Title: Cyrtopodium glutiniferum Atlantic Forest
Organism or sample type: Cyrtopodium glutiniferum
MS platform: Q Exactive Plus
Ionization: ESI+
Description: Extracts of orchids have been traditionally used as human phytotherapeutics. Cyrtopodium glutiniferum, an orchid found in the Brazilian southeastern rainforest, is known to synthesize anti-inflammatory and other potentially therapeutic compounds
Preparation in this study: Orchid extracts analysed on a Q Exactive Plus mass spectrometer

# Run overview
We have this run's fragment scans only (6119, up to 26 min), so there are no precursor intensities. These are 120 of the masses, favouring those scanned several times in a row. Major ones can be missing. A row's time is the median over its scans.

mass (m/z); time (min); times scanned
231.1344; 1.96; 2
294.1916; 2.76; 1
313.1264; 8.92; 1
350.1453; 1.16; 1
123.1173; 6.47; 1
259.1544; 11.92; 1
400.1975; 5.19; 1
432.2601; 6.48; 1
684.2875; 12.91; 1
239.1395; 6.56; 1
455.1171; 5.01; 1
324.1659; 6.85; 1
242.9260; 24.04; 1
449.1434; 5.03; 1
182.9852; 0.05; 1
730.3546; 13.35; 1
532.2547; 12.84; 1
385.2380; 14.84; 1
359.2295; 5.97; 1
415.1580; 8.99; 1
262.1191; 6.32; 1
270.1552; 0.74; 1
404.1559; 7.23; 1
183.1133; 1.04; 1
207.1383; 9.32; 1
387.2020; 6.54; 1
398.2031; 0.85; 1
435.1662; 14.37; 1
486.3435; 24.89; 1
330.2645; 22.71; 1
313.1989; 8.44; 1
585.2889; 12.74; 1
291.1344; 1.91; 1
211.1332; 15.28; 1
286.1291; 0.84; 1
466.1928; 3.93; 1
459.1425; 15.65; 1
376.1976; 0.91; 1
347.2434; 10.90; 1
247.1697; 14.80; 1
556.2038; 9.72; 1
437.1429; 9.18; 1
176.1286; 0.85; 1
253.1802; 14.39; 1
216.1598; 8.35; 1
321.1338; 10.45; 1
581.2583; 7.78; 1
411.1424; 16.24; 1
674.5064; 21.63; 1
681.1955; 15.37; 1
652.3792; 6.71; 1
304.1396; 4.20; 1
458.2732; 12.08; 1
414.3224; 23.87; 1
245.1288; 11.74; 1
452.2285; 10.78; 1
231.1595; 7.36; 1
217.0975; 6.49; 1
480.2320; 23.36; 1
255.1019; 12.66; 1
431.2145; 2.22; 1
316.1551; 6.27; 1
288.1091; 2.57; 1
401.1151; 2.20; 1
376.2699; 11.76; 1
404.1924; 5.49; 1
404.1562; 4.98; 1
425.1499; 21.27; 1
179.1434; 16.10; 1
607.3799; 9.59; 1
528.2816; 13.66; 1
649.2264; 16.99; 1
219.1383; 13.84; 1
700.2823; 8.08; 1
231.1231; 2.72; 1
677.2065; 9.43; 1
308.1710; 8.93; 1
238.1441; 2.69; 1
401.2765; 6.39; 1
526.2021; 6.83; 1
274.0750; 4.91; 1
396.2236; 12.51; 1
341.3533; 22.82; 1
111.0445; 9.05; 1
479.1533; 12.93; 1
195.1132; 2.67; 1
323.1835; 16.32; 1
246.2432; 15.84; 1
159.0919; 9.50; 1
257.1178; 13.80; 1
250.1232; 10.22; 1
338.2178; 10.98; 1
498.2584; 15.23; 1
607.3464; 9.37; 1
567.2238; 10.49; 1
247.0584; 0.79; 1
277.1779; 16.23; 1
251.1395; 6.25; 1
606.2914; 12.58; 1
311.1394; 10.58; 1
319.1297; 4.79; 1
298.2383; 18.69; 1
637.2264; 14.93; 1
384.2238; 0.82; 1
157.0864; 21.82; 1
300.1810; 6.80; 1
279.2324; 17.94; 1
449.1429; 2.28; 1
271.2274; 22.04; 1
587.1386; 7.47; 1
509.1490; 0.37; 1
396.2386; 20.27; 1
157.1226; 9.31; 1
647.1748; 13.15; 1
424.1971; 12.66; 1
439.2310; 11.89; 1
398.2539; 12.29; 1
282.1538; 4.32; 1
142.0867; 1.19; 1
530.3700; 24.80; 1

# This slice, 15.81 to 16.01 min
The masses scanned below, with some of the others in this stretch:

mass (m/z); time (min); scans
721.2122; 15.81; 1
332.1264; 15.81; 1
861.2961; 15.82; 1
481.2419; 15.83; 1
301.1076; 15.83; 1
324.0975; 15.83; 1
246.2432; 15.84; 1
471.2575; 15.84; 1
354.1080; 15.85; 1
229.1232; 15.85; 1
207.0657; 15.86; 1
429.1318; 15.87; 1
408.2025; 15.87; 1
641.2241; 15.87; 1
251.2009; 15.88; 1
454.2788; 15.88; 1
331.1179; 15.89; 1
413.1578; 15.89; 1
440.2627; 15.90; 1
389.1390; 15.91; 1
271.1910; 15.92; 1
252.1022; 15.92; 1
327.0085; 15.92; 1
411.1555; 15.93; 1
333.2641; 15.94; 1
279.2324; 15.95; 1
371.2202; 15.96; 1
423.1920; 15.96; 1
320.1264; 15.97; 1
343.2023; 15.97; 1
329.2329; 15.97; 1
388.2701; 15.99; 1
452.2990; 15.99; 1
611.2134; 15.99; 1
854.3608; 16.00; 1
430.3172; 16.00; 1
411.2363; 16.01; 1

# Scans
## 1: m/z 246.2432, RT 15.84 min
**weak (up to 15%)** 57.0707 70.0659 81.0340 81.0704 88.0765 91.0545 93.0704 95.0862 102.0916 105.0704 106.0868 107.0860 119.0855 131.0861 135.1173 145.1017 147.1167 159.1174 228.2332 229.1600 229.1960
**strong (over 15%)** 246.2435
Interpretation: Composition C14H32NO2+; not identified further.
Annotated peaks: 57.0707: C4H9+; 81.0704: C6H9+; 93.0704: C7H9+; 95.0862: C7H11+; 107.0860: C8H11+; 135.1173: C10H15+; 228.2332: C14H30NO+; 246.2435: C14H32NO2+ (precursor)

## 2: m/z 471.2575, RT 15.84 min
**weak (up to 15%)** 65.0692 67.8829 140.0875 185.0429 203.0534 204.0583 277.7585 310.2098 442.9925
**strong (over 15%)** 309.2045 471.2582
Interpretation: Likely formula C22H40O9 ([M+Na]+, ion C22H40NaO9+).
Annotated peaks: 185.0429: C6H10NaO5+; 203.0534: C6H12NaO6+; 309.2045: C16H30NaO4+; 471.2582: C22H40NaO9+ (precursor)

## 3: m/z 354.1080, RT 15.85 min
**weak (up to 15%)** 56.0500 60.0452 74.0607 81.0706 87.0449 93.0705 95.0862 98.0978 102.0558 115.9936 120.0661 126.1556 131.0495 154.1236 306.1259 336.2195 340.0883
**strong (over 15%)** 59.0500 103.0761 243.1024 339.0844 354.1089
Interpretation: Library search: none. Formula: undetermined. Small ions: 131.0495 C9H7O+, 120.0661 C4H10NO3+, 103.0761 C5H11O2+, 102.0558 C4H8NO2+, 95.0862 C7H11+, 93.0705 C7H9+, 87.0449 C4H7O2+, 81.0706 C6H9+, 74.0607 C3H8NO+, 60.0452 C2H6NO+.

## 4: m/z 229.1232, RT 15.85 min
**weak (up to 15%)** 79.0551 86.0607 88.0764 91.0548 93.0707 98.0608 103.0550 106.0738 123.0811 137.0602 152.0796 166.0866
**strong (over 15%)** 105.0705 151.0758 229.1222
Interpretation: Composition C15H17O2+; not identified further. Likely class: Stilbenes.
Annotated peaks: 105.0705: C8H9+; 137.0602: C8H9O2+; 151.0758: C9H11O2+; 229.1222: C15H17O2+ (precursor)

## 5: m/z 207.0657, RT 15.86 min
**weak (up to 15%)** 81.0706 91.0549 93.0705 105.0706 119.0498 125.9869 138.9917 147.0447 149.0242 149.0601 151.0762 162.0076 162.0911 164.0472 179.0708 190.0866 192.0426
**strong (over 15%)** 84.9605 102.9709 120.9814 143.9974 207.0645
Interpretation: Composition C11H11O4+; not identified further. Much of the strong signal is not assigned to this ion.

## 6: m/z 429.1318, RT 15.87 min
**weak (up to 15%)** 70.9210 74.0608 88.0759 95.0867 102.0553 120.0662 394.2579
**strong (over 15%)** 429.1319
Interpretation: Composition C21H26KO7+; not identified further. Another ion of the same compound would help confirm this.

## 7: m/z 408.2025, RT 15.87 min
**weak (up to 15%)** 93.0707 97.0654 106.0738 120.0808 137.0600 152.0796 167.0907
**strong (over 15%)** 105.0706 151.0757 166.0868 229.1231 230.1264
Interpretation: Composition C21H30NO7+; not identified further. Likely class: Stilbenes.
Annotated peaks: 105.0706: C8H9+; 137.0600: C8H9O2+; 151.0757: C9H11O2+; 166.0868: C9H12NO2+; 229.1231: C15H17O2+

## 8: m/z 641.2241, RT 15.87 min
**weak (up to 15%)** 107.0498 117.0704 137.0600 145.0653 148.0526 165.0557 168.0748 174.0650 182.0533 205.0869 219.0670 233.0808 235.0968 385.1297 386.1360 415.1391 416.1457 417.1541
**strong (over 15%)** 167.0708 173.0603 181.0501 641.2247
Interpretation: Likely formula C33H36O13 ([M+H]+, ion C33H37O13+). Likely class: Furanoid lignans.
Annotated peaks: 107.0498: C7H7O+; 117.0704: C9H9+; 137.0600: C8H9O2+; 145.0653: C10H9O+; 165.0557: C9H9O3+; 167.0708: C9H11O3+; 173.0603: C11H9O2+; 181.0501: C9H9O4+; 205.0869: C12H13O3+; 219.0670: C12H11O4+; 235.0968: C13H15O4+; 385.1297: C21H21O7+; 641.2247: C33H37O13+ (precursor)

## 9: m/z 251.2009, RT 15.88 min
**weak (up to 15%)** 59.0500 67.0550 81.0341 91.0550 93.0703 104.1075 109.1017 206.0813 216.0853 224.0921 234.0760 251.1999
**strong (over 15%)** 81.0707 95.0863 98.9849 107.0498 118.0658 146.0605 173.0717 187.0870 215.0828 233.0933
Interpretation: Likely formula C16H26O2 ([M+H]+, ion C16H27O2+).

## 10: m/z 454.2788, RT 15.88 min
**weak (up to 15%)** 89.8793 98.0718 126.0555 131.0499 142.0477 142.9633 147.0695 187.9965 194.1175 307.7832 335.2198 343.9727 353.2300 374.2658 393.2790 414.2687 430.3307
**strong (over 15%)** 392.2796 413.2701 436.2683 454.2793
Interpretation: Tentative composition C22H41NNaO7+. Another ion of the same compound would help confirm this.
Annotated peaks: 126.0555: C6H8NO2+; 131.0499: C9H7O+; 142.0477: C4H9NNaO3+; 147.0695: C9H9NO+•; 392.2796: C21H39NNaO4+; 436.2683: C22H39NNaO6+; 454.2793: C22H41NNaO7+ (precursor)

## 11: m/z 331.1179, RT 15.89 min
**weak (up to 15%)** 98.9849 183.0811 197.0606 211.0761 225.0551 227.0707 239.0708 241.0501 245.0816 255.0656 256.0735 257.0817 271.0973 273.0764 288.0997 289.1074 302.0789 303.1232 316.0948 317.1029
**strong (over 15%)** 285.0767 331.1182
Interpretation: Composition C18H19O6+; not identified further.
Annotated peaks: 183.0811: C13H11O+; 197.0606: C13H9O2+; 211.0761: C14H11O2+; 225.0551: C14H9O3+; 227.0707: C14H11O3+; 239.0708: C15H11O3+; 241.0501: C14H9O4+; 245.0816: C14H13O4+; 256.0735: C15H12O4+•; 257.0817: C15H13O4+; 271.0973: C16H15O4+; 273.0764: C15H13O5+; 285.0767: C16H13O5+; 317.1029: C17H17O6+; 331.1182: C18H19O6+ (precursor)

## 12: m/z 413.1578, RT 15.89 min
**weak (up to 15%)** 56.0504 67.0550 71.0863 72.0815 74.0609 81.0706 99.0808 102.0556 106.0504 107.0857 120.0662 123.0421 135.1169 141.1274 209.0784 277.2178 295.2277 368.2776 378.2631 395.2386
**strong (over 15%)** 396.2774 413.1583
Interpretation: Composition C21H26NaO7+; not identified further. Another ion of the same compound would help confirm this.

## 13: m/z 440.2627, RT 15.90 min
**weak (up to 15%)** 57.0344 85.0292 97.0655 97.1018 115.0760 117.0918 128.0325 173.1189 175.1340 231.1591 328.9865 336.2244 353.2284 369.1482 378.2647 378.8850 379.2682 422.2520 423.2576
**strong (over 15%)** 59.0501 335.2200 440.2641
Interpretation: Likely formula C21H39NO7 ([M+Na]+, ion C21H39NNaO7+).
Annotated peaks: 57.0344: C3H5O+; 59.0501: C3H7O+; 115.0760: C6H11O2+; 117.0918: C6H13O2+; 128.0325: C3H7NNaO3+; 173.1189: C9H17O3+; 175.1340: C9H19O3+; 378.2647: C20H37NNaO4+; 440.2641: C21H39NNaO7+ (precursor)

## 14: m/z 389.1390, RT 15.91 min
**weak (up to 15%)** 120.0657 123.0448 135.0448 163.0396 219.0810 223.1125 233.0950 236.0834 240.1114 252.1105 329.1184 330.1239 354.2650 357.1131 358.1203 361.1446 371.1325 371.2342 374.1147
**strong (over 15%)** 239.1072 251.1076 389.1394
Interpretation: Tentative composition C24H21O5+.
Annotated peaks: 123.0448: C7H7O2+; 135.0448: C8H7O2+; 163.0396: C9H7O3+; 219.0810: C16H11O+; 223.1125: C16H15O+; 239.1072: C16H15O2+; 251.1076: C17H15O2+; 329.1184: C22H17O3+; 357.1131: C23H17O4+; 361.1446: C23H21O4+; 389.1394: C24H21O5+ (precursor)

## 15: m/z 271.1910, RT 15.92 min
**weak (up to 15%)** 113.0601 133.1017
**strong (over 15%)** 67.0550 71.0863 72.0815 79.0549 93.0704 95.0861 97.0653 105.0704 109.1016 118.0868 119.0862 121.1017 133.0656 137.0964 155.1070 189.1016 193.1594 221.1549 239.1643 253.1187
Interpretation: Likely formula C15H26O4 ([M+H]+, ion C15H27O4+).
Annotated peaks: 67.0550: C5H7+; 71.0863: C5H11+; 79.0549: C6H7+; 93.0704: C7H9+; 95.0861: C7H11+; 97.0653: C6H9O+; 105.0704: C8H9+; 109.1016: C8H13+; 113.0601: C6H9O2+; 119.0862: C9H11+; 121.1017: C9H13+; 133.0656: C9H9O+; 133.1017: C10H13+; 137.0964: C9H13O+; 155.1070: C9H15O2+; 193.1594: C13H21O+; 221.1549: C14H21O2+

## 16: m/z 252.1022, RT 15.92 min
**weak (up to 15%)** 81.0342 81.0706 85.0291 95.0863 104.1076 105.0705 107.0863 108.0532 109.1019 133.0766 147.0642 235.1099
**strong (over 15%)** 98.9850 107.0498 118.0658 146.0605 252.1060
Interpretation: Likely formula C16H13NO2 ([M+H]+, ion C16H14NO2+).
Annotated peaks: 107.0498: C7H7O+; 118.0658: C8H8N+; 146.0605: C9H8NO+; 252.1060: C16H14NO2+ (precursor)

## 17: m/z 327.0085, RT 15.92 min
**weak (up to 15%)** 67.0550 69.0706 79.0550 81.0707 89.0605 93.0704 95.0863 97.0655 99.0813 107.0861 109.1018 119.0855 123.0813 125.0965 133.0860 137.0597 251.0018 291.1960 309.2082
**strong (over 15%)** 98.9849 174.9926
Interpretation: Tentative composition C9H19Cl3O4P+.

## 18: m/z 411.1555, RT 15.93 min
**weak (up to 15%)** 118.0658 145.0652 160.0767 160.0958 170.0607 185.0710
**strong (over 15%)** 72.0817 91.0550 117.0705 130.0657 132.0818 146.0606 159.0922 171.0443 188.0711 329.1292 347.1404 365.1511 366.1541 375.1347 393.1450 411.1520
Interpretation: Composition C22H23N2O6+; not identified further. Likely class: Carboxylic acids and derivatives.
Annotated peaks: 72.0817: C4H10N+; 91.0550: C7H7+; 117.0705: C9H9+; 118.0658: C8H8N+; 130.0657: C9H8N+; 132.0818: C9H10N+; 145.0652: C10H9O+; 146.0606: C9H8NO+; 159.0922: C10H11N2+; 160.0767: C10H10NO+; 170.0607: C11H8NO+; 171.0443: C11H7O2+; 188.0711: C11H10NO2+; 329.1292: C21H17N2O2+; 347.1404: C21H19N2O3+; 365.1511: C21H21N2O4+

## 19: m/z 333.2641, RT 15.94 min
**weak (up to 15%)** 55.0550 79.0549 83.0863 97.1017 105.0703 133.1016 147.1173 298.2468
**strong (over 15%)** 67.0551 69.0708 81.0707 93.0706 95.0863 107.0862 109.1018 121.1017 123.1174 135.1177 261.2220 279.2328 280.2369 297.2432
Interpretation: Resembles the [M+H]+ spectrum of 13,14-dihydro Prostaglandin F1-alpha (CCCCCC(O)CCC1C(O)CC(O)C1CCCCCCC(=O)O, m/z 359.2792); the precursor differs by -C2H2. 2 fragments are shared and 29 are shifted. That gives C18H36O5 ([M+H]+). Likely change: C2H2 fewer. The scaffold is a hypothesis.
Annotated peaks: 55.0550: C4H7+; 67.0551: C5H7+; 69.0708: C5H9+; 79.0549: C6H7+; 81.0707: C6H9+; 83.0863: C6H11+; 93.0706: C7H9+; 95.0863: C7H11+; 97.1017: C7H13+; 105.0703: C8H9+; 107.0862: C8H11+; 109.1018: C8H13+; 121.1017: C9H13+; 123.1174: C9H15+; 133.1016: C10H13+; 135.1177: C10H15+; 147.1173: C11H15+; 261.2220: C18H29O+; 279.2328: C18H31O2+; 297.2432: C18H33O3+

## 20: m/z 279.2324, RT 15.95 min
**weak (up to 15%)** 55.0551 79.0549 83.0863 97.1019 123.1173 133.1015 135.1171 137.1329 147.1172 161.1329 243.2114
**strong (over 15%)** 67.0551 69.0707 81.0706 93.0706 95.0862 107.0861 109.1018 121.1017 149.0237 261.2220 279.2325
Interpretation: Composition C18H31O2+; not identified further. Likely class: Fatty Acyls. May be an in-source fragment.
Annotated peaks: 55.0551: C4H7+; 67.0551: C5H7+; 69.0707: C5H9+; 79.0549: C6H7+; 81.0706: C6H9+; 83.0863: C6H11+; 93.0706: C7H9+; 95.0862: C7H11+; 97.1019: C7H13+; 107.0861: C8H11+; 109.1018: C8H13+; 121.1017: C9H13+; 123.1173: C9H15+; 133.1015: C10H13+; 135.1171: C10H15+; 137.1329: C10H17+; 147.1172: C11H15+; 161.1329: C12H17+; 243.2114: C18H27+; 261.2220: C18H29O+; 279.2325: C18H31O2+ (precursor)

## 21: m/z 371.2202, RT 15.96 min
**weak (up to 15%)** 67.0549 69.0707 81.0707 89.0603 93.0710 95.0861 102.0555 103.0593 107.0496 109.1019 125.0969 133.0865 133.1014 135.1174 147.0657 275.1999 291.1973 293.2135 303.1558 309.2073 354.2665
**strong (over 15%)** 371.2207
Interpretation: Comes out with scan 19, and the two masses fit one molecule, C18H36O5, as [M+H]+ there and [M+K]+ here. The ion is then C18H36KO5+.
Annotated peaks: 67.0549: C5H7+; 69.0707: C5H9+; 81.0707: C6H9+; 93.0710: C7H9+; 95.0861: C7H11+; 107.0496: C7H7O+; 109.1019: C8H13+; 125.0969: C8H13O+; 133.1014: C10H13+; 135.1174: C10H15+; 147.0657: C6H11O4+; 371.2207: C18H36KO5+ (precursor)

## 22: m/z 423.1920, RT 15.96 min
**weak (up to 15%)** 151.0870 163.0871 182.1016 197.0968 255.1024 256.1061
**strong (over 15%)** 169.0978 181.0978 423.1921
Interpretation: Best formula C24H26N2O5 as [M+H]+; not identified further.
Annotated peaks: 151.0870: C8H11N2O+; 163.0871: C9H11N2O+; 169.0978: C8H13N2O2+; 181.0978: C9H13N2O2+; 255.1024: C16H15O3+; 423.1921: C24H27N2O5+ (precursor)

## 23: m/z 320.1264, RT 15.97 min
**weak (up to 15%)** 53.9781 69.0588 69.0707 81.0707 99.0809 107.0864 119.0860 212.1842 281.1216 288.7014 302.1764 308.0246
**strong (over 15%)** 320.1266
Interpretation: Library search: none. Formula: undetermined. Small ions: 119.0860 C9H11+, 107.0864 C8H11+, 99.0809 C6H11O+, 81.0707 C6H9+, 69.0707 C5H9+.

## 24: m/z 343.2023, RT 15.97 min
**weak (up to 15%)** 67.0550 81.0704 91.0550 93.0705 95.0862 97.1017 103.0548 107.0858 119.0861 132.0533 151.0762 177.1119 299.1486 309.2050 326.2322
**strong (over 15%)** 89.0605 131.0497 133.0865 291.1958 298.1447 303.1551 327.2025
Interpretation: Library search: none. Formula: undetermined. Precursor loses C2H7N to 298.1447. Small ions: 133.0865 C6H13O3+, 119.0861 C9H11+, 107.0858 C8H11+, 103.0548 C8H7+, 97.1017 C7H13+, 95.0862 C7H11+, 93.0705 C7H9+, 91.0550 C7H7+, 89.0605 C4H9O2+, 81.0704 C6H9+, 67.0550 C5H7+. Commonly read as 133.0865 (polyethylene glycol unit), 89.0605 (polyethylene glycol unit), though other structures fit.

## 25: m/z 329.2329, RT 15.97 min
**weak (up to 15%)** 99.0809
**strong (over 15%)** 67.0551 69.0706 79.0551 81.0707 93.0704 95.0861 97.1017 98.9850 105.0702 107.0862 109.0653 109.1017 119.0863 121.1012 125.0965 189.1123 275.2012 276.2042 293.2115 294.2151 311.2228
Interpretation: Composition C18H33O5+; not identified further.
Annotated peaks: 67.0551: C5H7+; 69.0706: C5H9+; 79.0551: C6H7+; 81.0707: C6H9+; 93.0704: C7H9+; 95.0861: C7H11+; 97.1017: C7H13+; 99.0809: C6H11O+; 105.0702: C8H9+; 107.0862: C8H11+; 109.0653: C7H9O+; 109.1017: C8H13+; 119.0863: C9H11+; 121.1012: C9H13+; 125.0965: C8H13O+; 189.1123: C9H17O4+; 275.2012: C18H27O2+; 311.2228: C18H31O4+

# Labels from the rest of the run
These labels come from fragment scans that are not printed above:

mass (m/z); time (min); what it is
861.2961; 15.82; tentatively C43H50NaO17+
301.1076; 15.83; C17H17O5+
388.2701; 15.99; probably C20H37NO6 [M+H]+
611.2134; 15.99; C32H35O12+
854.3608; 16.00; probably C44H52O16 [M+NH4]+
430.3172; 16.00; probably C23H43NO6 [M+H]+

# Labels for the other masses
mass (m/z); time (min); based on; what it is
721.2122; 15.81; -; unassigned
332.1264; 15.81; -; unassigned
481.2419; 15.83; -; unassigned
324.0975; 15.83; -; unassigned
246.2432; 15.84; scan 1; C14H32NO2+
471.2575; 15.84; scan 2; probably C22H40O9 [M+Na]+
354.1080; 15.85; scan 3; unassigned
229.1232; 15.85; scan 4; C15H17O2+
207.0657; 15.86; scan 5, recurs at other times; probably C11H11O4+ (the spectrum may be mixed) (perhaps background, or a peak's tail)
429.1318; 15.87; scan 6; probably C21H26KO7+
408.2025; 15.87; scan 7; C21H30NO7+
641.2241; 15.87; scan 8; probably C33H36O13 [M+H]+
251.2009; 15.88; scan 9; probably C16H26O2 [M+H]+
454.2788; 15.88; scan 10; tentatively C22H41NNaO7+
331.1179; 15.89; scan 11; C18H19O6+
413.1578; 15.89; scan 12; probably C21H26NaO7+
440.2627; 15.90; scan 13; probably C21H39NO7 [M+Na]+
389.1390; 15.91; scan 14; tentatively C24H21O5+
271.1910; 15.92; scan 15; probably C15H26O4 [M+H]+
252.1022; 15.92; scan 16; probably C16H13NO2 [M+H]+
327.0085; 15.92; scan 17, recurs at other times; tentatively C9H19Cl3O4P+ (perhaps background, or a peak's tail)
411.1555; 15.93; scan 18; C22H23N2O6+
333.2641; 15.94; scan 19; probably C18H36O5 [M+H]+
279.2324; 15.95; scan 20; C18H31O2+
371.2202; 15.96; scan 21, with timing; probably [M+K]+ of the molecule that gives 333.2641 (C18H36O5)
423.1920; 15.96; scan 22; probably C24H26N2O5 [M+H]+
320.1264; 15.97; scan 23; unassigned
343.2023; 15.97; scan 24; unassigned
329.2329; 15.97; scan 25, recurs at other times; C18H33O5+ (perhaps background, or a peak's tail)
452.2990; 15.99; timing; probably [M+Na]+ of the molecule that gives 430.3172 (C23H43NO6)
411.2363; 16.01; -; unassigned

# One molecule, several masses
- At 15.94 min, 2 masses probably come from one molecule, C18H36O5: 333.2641 [M+H]+ and 371.2202 [M+K]+.
- At 16.00 min, 2 masses probably come from one molecule, C23H43NO6: 430.3172 [M+H]+ and 452.2990 [M+Na]+.